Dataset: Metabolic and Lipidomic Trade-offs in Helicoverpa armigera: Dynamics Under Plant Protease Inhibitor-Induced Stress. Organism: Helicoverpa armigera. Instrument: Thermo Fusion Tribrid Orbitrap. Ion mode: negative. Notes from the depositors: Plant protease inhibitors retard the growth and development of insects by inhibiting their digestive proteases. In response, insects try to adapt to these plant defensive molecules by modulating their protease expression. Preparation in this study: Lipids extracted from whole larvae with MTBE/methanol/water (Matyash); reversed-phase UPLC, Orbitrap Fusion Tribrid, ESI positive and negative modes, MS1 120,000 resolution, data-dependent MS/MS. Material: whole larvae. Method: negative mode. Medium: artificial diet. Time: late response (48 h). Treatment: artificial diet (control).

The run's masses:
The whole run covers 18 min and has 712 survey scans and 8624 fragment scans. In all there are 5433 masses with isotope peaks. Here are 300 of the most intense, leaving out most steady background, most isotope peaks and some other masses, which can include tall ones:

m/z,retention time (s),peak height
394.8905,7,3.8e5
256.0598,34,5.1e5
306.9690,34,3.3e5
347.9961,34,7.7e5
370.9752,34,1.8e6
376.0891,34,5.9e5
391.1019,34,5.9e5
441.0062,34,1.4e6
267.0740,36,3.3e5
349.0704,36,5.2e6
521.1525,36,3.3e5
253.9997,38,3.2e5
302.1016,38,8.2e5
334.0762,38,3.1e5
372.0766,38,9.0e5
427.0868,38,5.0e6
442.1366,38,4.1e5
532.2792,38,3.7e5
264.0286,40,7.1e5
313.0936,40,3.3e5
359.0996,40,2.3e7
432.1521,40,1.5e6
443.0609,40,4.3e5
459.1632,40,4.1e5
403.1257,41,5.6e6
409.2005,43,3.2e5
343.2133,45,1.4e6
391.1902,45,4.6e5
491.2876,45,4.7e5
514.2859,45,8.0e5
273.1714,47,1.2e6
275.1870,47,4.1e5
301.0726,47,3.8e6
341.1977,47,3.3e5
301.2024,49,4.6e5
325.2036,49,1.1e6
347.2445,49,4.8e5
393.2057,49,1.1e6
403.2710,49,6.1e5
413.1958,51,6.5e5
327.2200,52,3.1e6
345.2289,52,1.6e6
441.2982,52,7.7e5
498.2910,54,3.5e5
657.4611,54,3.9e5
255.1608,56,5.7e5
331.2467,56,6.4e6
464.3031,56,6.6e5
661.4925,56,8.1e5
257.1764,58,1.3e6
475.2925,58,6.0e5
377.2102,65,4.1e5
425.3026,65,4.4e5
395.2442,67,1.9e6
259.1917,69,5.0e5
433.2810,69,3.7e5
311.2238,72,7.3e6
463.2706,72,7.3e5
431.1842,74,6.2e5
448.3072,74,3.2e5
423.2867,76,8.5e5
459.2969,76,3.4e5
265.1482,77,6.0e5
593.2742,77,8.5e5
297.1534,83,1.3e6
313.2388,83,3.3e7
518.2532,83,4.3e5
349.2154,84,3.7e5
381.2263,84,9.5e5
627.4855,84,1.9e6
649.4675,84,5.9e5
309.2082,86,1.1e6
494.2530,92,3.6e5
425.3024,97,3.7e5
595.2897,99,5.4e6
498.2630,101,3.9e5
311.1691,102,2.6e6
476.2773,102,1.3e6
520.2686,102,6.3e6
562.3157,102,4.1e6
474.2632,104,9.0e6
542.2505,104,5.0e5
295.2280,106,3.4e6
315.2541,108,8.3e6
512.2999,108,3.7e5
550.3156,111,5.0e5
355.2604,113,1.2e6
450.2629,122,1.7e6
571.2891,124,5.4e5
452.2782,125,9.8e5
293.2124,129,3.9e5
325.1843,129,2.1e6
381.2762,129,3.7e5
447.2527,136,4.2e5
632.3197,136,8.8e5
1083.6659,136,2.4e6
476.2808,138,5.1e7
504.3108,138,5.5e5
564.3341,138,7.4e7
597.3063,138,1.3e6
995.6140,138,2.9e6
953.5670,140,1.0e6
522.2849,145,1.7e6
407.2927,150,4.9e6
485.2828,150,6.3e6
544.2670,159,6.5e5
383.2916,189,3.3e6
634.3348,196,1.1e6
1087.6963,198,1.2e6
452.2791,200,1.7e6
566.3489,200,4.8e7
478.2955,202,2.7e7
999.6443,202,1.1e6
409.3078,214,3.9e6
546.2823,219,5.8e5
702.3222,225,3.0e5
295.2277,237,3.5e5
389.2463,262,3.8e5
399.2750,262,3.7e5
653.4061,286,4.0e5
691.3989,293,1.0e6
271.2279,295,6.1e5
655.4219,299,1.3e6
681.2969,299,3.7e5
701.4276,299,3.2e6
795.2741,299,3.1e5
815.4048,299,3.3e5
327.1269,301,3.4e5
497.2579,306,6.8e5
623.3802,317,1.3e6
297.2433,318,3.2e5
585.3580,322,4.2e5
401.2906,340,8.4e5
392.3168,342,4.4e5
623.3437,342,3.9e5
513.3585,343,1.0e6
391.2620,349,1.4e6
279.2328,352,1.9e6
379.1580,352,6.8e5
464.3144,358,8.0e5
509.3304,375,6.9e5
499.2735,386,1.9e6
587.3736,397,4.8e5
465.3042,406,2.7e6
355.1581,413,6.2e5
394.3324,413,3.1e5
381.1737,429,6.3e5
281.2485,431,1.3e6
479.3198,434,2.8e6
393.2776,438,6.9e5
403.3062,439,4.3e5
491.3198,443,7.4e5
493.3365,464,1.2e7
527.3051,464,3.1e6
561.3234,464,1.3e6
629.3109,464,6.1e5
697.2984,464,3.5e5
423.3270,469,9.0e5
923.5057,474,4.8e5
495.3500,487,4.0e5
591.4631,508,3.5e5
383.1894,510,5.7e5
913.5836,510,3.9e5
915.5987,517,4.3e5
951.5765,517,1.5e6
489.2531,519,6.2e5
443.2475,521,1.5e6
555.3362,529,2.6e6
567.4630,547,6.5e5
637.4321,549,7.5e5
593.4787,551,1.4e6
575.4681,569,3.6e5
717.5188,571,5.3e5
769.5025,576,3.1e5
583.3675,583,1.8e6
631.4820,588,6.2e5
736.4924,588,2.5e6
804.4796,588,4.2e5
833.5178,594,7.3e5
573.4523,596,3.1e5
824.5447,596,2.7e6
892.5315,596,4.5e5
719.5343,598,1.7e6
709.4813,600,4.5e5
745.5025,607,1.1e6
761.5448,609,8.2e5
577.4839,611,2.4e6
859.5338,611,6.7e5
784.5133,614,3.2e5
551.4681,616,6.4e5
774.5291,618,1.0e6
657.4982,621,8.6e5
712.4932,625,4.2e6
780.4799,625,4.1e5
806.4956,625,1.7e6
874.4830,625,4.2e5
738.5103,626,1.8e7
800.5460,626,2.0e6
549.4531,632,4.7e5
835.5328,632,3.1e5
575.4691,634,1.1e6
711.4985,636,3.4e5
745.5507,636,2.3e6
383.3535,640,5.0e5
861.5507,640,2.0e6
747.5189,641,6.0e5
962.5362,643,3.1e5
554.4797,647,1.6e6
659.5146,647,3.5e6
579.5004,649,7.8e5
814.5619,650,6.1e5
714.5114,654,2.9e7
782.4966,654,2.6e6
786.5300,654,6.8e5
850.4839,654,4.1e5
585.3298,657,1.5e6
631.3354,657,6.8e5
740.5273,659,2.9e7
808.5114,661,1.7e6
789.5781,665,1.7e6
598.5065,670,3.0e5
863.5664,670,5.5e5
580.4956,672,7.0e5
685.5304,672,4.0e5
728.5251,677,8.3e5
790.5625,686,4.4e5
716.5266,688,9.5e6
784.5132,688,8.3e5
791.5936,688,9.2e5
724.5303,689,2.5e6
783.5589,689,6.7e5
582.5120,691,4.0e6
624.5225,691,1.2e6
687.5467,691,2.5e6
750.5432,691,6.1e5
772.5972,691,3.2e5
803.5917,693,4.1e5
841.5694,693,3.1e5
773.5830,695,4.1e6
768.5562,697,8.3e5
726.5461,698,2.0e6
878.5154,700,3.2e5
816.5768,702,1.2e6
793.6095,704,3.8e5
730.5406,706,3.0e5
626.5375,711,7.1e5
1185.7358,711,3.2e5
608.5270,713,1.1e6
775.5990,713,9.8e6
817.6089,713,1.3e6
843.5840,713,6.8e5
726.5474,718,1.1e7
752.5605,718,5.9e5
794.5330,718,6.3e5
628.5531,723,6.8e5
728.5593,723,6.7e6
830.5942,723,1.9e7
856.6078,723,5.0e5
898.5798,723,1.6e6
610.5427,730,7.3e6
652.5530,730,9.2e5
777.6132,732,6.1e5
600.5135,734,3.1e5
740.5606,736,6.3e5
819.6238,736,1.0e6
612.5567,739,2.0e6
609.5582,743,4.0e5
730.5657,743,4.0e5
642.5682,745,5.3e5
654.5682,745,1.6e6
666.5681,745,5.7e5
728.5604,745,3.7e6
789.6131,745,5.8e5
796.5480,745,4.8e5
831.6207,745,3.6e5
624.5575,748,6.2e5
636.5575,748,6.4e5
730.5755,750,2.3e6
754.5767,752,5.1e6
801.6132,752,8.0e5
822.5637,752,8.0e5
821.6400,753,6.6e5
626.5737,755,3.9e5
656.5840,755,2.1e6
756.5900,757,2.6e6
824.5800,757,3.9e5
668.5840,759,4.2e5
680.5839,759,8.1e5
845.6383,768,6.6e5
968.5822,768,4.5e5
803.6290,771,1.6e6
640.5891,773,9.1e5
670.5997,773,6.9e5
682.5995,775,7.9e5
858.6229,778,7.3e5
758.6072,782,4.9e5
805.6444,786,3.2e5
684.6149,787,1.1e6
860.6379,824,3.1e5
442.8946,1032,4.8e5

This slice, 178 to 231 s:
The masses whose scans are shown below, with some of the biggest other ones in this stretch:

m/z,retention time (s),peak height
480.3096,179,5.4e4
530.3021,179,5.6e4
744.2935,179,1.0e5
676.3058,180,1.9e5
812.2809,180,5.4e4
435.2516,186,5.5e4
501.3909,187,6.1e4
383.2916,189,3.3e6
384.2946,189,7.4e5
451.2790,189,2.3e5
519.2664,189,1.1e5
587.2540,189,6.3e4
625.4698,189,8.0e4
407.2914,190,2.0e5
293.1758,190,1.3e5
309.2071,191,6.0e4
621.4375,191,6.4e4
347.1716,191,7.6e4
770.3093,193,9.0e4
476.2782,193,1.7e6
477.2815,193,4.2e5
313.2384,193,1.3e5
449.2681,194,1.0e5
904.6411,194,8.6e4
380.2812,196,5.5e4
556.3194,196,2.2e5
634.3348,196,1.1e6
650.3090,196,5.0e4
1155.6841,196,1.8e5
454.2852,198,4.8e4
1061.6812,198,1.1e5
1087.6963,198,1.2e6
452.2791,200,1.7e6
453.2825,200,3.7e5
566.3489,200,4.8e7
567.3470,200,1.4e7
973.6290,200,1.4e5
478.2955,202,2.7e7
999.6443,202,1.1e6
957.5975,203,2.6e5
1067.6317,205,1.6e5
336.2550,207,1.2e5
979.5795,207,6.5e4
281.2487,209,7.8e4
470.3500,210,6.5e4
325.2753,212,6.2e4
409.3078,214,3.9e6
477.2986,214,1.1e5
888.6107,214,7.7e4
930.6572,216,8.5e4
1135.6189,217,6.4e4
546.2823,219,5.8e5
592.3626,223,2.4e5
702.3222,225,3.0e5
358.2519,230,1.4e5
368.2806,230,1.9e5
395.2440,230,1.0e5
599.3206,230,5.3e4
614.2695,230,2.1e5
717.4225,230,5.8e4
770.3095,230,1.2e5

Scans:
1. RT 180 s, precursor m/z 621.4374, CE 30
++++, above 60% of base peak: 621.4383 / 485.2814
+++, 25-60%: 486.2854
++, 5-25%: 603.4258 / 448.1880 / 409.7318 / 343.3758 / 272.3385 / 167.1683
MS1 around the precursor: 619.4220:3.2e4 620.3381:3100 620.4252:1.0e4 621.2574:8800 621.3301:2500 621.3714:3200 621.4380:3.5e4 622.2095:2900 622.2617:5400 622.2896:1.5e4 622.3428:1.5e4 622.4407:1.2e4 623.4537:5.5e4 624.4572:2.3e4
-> Tentative composition C36H61O8-. Much of the strong signal is not assigned to this ion.

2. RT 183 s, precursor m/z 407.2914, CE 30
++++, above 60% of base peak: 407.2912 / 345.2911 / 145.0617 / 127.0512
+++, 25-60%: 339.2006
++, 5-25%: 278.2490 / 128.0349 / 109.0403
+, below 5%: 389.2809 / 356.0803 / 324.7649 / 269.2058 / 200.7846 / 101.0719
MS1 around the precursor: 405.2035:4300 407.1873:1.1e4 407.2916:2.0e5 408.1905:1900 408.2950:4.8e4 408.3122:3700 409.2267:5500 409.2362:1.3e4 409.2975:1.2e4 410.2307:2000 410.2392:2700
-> Composition C23H39N2O4-; not identified further. Confidence 1.00.
Peak formulas, by exact mass:
101.0719 C4H9N2O-
109.0403 C5H5N2O-
127.0512 C5H7N2O2-
128.0349 C5H6NO3-
145.0617 C5H9N2O3-
278.2490 C18H32NO-
345.2911 C22H37N2O-
389.2809 C23H37N2O3-
407.2912 precursor

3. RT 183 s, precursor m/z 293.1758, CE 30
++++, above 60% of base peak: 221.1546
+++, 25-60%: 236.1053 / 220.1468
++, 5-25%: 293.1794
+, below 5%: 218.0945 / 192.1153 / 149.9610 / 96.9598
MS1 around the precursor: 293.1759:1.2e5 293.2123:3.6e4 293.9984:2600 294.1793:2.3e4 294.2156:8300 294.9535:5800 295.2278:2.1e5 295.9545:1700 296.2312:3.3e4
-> Ranked ion formulas (unconfirmed): C17H25O4-, score 0.84. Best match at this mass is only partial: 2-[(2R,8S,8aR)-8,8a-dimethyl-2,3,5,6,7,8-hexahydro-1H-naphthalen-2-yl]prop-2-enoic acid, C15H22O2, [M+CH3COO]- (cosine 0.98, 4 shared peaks).

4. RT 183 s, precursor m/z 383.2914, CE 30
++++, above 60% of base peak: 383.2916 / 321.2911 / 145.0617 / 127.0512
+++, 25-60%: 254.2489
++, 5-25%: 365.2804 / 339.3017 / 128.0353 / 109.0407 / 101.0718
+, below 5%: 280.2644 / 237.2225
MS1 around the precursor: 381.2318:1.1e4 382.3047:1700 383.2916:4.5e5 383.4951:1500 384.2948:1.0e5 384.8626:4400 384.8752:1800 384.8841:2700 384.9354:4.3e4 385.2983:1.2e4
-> Likely Gln-C16:0, CCCCCCCCCCCCCCCC(=O)NC(CCC(N)=O)C(=O)O or a close isomer (C21H40N2O4, [M-H]-). Confidence 0.86.
Peak formulas, by exact mass:
101.0718 C4H9N2O-
109.0407 C5H5N2O-
127.0512 C5H7N2O2-
128.0353 C5H6NO3-
145.0617 C5H9N2O3-
254.2489 C16H32NO-
321.2911 C20H37N2O-
339.3017 C20H39N2O2-
365.2804 C21H37N2O3-
383.2916 precursor

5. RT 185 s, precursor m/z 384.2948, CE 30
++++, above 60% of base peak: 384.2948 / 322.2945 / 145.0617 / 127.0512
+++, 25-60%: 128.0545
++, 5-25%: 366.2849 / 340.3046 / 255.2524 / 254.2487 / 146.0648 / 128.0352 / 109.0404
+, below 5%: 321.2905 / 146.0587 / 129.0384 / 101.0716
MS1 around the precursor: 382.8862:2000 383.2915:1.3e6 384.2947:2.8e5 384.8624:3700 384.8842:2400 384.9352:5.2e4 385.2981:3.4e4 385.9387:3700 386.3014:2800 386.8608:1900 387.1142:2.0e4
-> Composition C21H39N2O4-; not identified further. The selected precursor is its M+1 isotope peak.

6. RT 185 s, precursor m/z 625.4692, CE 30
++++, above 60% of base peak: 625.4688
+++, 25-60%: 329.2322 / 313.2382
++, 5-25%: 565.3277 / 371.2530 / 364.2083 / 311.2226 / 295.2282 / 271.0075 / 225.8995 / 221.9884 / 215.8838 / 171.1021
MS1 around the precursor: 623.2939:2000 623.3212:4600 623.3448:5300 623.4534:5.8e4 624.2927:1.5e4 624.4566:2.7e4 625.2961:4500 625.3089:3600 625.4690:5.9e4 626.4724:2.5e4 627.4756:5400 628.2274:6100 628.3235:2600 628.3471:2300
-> Tentative composition C36H65O8-. Confidence 0.78.
Peak formulas, by exact mass:
171.1021 C9H15O3-
295.2282 C18H31O3-
311.2226 C18H31O4-
313.2382 C18H33O4-
329.2322 C18H33O5-
625.4688 precursor

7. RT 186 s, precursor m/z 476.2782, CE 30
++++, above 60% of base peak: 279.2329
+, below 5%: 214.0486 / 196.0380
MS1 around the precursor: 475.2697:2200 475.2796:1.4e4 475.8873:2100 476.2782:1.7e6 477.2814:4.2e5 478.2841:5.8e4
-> Likely formula C23H44NO7P ([M-H]-, ion C23H43NO7P-). Confidence 1.00.
Peak formulas, by exact mass:
196.0380 C5H11NO5P-
279.2329 C18H31O2-

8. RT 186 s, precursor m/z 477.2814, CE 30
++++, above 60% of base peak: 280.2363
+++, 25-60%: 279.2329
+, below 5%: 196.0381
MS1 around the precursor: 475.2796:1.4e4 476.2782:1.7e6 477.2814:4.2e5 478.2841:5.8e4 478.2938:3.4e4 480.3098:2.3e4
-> Composition C23H43NO7P-; not identified further. The selected precursor is its M+1 isotope peak.

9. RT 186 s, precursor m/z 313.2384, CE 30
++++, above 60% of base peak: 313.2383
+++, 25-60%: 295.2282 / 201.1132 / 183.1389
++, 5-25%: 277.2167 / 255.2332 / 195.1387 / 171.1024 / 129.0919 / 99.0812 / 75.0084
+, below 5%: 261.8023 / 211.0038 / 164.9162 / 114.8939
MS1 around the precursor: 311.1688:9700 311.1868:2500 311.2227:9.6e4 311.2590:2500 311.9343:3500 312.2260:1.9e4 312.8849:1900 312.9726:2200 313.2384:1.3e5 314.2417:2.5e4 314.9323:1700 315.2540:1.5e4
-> Composition C18H33O4-; not identified further. Confidence 1.00.
Peak formulas, by exact mass:
75.0084 C2H3O3-
99.0812 C6H11O-
129.0919 C7H13O2-
171.1024 C9H15O3-
183.1389 C11H19O2-
195.1387 C12H19O2-
201.1132 C10H17O4-
255.2332 C16H31O2-
277.2167 C18H29O2-
295.2282 C18H31O3-
313.2383 precursor

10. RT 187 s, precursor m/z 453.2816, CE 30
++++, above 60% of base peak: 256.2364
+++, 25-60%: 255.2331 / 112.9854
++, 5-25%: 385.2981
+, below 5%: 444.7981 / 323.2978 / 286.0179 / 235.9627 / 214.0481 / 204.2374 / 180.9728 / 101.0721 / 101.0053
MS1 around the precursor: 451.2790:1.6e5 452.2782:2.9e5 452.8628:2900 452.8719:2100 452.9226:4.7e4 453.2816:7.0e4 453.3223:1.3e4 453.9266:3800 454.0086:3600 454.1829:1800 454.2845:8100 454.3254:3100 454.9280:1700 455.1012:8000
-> Composition C21H43NO7P-; not identified further. The selected precursor is its M+1 isotope peak.

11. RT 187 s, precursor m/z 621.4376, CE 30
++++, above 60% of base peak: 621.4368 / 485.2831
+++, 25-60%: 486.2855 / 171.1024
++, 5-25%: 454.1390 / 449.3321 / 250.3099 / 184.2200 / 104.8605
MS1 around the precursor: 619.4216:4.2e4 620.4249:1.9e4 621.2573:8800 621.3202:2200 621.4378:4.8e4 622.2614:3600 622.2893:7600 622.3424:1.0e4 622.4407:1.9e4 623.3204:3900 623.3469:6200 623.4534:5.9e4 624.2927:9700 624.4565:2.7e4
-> Tentative composition C36H61O8-. Much of the strong signal is not assigned to this ion.

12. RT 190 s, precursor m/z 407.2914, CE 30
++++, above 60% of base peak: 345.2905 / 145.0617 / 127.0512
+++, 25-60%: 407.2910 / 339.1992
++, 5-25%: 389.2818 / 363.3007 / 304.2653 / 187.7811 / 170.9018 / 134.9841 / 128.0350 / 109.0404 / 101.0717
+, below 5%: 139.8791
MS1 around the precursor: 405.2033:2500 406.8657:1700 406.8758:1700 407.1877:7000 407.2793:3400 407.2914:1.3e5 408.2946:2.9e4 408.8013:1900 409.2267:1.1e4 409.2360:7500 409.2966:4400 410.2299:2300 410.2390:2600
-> Likely formula C23H40N2O4 ([M-H]-, ion C23H39N2O4-). Confidence 0.98.
Peak formulas, by exact mass:
101.0717 C4H9N2O-
109.0404 C5H5N2O-
127.0512 C5H7N2O2-
128.0350 C5H6NO3-
145.0617 C5H9N2O3-
304.2653 C20H34NO-
345.2905 C22H37N2O-
363.3007 C22H39N2O2-
389.2818 C23H37N2O3-
407.2910 precursor

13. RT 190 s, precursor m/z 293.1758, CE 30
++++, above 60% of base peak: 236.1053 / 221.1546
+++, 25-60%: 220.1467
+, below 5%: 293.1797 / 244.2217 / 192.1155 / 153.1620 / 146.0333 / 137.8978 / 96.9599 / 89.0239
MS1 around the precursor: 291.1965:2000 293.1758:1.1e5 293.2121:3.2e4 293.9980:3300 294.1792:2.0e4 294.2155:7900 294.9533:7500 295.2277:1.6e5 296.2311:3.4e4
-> Ranked ion formulas (unconfirmed): C17H25O4-, score 0.88. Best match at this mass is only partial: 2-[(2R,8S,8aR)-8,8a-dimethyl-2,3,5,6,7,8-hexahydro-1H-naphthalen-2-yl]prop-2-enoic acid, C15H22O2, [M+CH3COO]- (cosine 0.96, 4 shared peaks).

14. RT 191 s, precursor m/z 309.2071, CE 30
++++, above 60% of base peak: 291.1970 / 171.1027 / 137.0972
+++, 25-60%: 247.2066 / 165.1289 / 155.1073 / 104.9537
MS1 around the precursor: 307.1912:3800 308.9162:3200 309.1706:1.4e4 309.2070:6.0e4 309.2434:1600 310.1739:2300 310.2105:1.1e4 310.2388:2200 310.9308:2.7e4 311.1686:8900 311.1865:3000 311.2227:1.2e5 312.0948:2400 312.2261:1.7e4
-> Composition C18H29O4-; not identified further. Confidence 1.00.
Peak formulas, by exact mass:
137.0972 C9H13O-
155.1073 C9H15O2-
165.1289 C11H17O-
171.1027 C9H15O3-
247.2066 C17H27O-
291.1970 C18H27O3-

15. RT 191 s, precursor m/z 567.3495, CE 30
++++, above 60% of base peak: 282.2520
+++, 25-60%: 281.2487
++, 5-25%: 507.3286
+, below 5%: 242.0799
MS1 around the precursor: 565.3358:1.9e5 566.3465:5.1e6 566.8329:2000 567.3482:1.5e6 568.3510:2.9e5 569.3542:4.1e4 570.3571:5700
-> Composition C27H53NO9P-; not identified further. The selected precursor is its M+1 isotope peak.

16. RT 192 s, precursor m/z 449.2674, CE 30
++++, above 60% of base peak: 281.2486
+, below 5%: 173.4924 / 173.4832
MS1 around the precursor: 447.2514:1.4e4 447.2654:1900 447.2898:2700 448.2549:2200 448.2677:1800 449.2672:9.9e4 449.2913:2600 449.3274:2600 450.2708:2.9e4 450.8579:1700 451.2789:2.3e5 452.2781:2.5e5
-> Likely formula C22H43O7P ([M-H]-, ion C22H42O7P-). Confidence 0.99. Class: Glycerophospholipids.
Peak formulas, by exact mass:
281.2486 C18H33O2-
Chance of each structure for C22H43O7P [M-H]-:
47% CCCCCCCCC=CCCCCCCCC(=O)OCC(O)COP(=O)(O)OC
17% CCCCCCCCC=CCCCCCCCC(=O)OC(CO)COP(=O)(O)OC
4% (2-methoxy-3-phosphonooxypropyl) (Z)-octadec-9-enoate, CCCCCCCCC=CCCCCCCCC(=O)OCC(COP(=O)(O)O)OC
32% something else

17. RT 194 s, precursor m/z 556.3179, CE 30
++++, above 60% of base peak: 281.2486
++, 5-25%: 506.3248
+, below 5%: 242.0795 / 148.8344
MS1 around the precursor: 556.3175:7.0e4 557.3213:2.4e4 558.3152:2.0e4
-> A weak lead: LPC 18:1, C26H52NO7P, [M+Cl]-. Confidence 0.55.
Peak formulas, by exact mass:
281.2486 C18H33O2-

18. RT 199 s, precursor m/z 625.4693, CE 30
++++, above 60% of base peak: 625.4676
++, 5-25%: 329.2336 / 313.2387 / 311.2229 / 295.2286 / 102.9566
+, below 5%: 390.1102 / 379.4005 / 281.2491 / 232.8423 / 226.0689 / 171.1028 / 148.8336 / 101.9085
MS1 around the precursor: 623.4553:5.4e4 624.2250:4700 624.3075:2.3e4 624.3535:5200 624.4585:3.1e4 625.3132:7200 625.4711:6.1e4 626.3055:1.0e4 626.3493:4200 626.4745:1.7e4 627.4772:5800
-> Tentative composition C36H65O8-. Confidence 0.78.
Peak formulas, by exact mass:
171.1028 C9H15O3-
281.2491 C18H33O2-
295.2286 C18H31O3-
311.2229 C18H31O4-
313.2387 C18H33O4-
329.2336 C18H33O5-
625.4676 precursor

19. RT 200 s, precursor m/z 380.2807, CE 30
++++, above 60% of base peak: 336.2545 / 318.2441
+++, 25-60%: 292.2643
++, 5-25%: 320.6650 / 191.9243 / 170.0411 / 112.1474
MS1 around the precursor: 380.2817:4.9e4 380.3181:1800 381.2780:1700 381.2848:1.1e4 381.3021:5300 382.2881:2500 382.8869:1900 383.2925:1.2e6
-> Composition C22H38NO4-; not identified further. Confidence 0.99.
Peak formulas, by exact mass:
292.2643 C19H34NO-
318.2441 C20H32NO2-
336.2545 C20H34NO3-

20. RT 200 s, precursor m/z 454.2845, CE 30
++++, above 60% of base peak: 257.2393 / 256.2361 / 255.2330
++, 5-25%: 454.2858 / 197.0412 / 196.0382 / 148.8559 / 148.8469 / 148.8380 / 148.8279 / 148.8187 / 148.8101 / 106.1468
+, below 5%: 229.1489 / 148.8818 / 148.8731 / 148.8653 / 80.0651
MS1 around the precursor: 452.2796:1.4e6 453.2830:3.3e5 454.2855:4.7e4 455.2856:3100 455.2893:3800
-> A weak lead: LPE 16:0, C21H44NO7P, [M-H]-. The selected precursor is its M+2 isotope peak. Confidence 0.68.

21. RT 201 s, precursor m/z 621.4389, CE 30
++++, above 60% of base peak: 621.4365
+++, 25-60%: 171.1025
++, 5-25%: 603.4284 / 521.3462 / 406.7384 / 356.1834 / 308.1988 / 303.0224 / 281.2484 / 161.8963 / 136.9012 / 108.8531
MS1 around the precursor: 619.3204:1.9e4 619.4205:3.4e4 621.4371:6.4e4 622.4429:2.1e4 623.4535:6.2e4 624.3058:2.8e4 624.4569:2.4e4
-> Tentative composition C36H61O8-. Confidence 0.58.
Peak formulas, by exact mass:
171.1025 C9H15O3-
281.2484 C18H33O2-
308.1988 C18H28O4-•
356.1834 C18H28O7-•
521.3462 C30H49O7-
603.4284 C36H59O7-
621.4365 precursor

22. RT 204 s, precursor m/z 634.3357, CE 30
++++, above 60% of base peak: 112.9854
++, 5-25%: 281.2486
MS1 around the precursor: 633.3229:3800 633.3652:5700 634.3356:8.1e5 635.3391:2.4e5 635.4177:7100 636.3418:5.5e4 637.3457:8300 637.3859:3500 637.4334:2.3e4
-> Comes out with scan 17, and the two masses fit one molecule, C26H52NO7P, as [M+Cl]- there and [M+CF3COO]- here. Without that clue: Tentative composition C28H54NNaO11P-. This ion alone may not settle the call. Confidence 0.86.
Peak formulas, by exact mass:
112.9854 C2H2NaO4-
281.2486 C18H33O2-

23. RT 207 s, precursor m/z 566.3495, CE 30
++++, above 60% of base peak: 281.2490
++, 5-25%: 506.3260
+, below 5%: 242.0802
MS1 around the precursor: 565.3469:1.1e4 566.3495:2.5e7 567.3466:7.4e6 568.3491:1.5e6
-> This mass peaks at the same time as that of scan 17, and together they fit one molecule, C26H52NO7P, as [M+Cl]- there and [M+HCOO]- here. So this ion is probably C27H53NO9P-.
Peak formulas, by exact mass:
281.2490 C18H33O2-
506.3260 C25H49NO7P-

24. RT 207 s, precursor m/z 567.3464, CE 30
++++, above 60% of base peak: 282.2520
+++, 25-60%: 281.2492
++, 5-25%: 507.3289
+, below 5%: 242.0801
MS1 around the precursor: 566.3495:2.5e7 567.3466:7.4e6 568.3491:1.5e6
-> Tentative composition C27H53NO9P-. The selected precursor is its M+1 isotope peak.

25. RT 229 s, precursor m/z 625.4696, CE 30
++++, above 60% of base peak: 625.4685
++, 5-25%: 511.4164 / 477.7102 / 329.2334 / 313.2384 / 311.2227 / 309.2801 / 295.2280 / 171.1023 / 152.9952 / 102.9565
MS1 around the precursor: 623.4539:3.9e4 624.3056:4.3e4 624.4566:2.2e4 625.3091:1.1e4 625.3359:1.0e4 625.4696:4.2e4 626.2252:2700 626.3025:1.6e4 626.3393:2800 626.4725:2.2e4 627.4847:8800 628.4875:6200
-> Tentative composition C36H65O8-. Confidence 0.78.
Peak formulas, by exact mass:
171.1023 C9H15O3-
295.2280 C18H31O3-
309.2801 C20H37O2-
311.2227 C18H31O4-
313.2384 C18H33O4-
329.2334 C18H33O5-
511.4164 C34H55O3-
625.4685 precursor

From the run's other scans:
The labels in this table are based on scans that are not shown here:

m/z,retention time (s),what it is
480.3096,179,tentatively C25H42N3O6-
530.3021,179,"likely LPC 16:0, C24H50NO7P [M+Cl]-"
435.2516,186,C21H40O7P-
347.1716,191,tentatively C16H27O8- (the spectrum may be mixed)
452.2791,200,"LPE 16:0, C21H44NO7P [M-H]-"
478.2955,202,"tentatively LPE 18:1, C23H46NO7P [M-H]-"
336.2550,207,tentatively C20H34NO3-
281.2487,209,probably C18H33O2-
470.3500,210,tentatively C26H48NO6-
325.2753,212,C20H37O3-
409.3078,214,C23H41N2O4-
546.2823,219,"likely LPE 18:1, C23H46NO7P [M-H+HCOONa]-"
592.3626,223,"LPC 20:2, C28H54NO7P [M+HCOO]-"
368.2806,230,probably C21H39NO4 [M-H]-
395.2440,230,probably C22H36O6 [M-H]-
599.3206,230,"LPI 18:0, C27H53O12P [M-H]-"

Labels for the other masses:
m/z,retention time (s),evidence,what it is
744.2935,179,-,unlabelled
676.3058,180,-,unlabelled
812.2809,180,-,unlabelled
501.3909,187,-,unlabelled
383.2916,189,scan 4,"likely Gln-C16:0 or an isomer, C21H40N2O4 [M-H]-"
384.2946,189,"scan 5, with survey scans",probably an isotope peak of 383.2916
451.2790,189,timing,probably [M-H+HCOONa]- of the molecule that gives 383.2916 (likely Gln-C16:0 or an isomer)
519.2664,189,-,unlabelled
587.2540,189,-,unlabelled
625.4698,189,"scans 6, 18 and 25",tentatively C36H65O8-
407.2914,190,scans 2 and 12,probably C23H40N2O4 [M-H]-
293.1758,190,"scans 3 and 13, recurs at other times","unlabelled (perhaps background, or a peak's tail)"
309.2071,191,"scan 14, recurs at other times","C18H29O4- (perhaps background, or a peak's tail)"
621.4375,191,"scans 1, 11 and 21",tentatively C36H61O8- (the spectrum may be mixed)
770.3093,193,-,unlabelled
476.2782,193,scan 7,probably C23H44NO7P [M-H]-
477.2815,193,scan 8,perhaps an isotope peak of C23H43NO7P-
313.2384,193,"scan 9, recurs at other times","C18H33O4- (perhaps background, or a peak's tail)"
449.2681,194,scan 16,probably C22H43O7P [M-H]-
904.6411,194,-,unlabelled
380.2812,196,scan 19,C22H38NO4-
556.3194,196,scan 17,"tentatively LPC 18:1, C26H52NO7P [M+Cl]-"
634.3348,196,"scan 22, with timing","tentatively C28H54NNaO11P-, though it may just be [M+CF3COO]- of the molecule that gives 556.3194 (tentatively LPC 18:1)"
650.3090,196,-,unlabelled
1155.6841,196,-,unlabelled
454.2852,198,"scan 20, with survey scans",probably an isotope peak of 452.2791
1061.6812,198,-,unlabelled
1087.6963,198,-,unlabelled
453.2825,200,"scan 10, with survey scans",probably an isotope peak of 452.2791
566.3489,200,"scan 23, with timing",probably [M+HCOO]- of the molecule that gives 556.3194 (tentatively LPC 18:1)
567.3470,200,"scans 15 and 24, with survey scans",probably an isotope peak of 566.3489
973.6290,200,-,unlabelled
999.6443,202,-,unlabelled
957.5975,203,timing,probably [2M-H]- of the molecule that gives 478.2955 (tentatively LPE 18:1)
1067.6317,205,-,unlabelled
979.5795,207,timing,probably [2M+Na-2H]- of the molecule that gives 478.2955 (tentatively LPE 18:1)
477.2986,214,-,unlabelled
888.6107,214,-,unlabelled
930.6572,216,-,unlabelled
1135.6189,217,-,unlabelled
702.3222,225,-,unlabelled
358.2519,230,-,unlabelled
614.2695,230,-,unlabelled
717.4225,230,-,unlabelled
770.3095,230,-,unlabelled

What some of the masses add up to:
- At 189 s, 2 masses probably come from one molecule, likely Gln-C16:0 or an isomer (C21H40N2O4): 383.2916 [M-H]- and 451.2790 [M-H+HCOONa]-.
- At 196 s, 2 masses probably come from one molecule, tentatively LPC 18:1 (C26H52NO7P): 556.3194 [M+Cl]- and 566.3489 [M+HCOO]-.
- At 202 s, 3 masses probably come from one molecule, tentatively LPE 18:1 (C23H46NO7P): 478.2955 [M-H]-, 957.5975 [2M-H]- and 979.5795 [2M+Na-2H]-.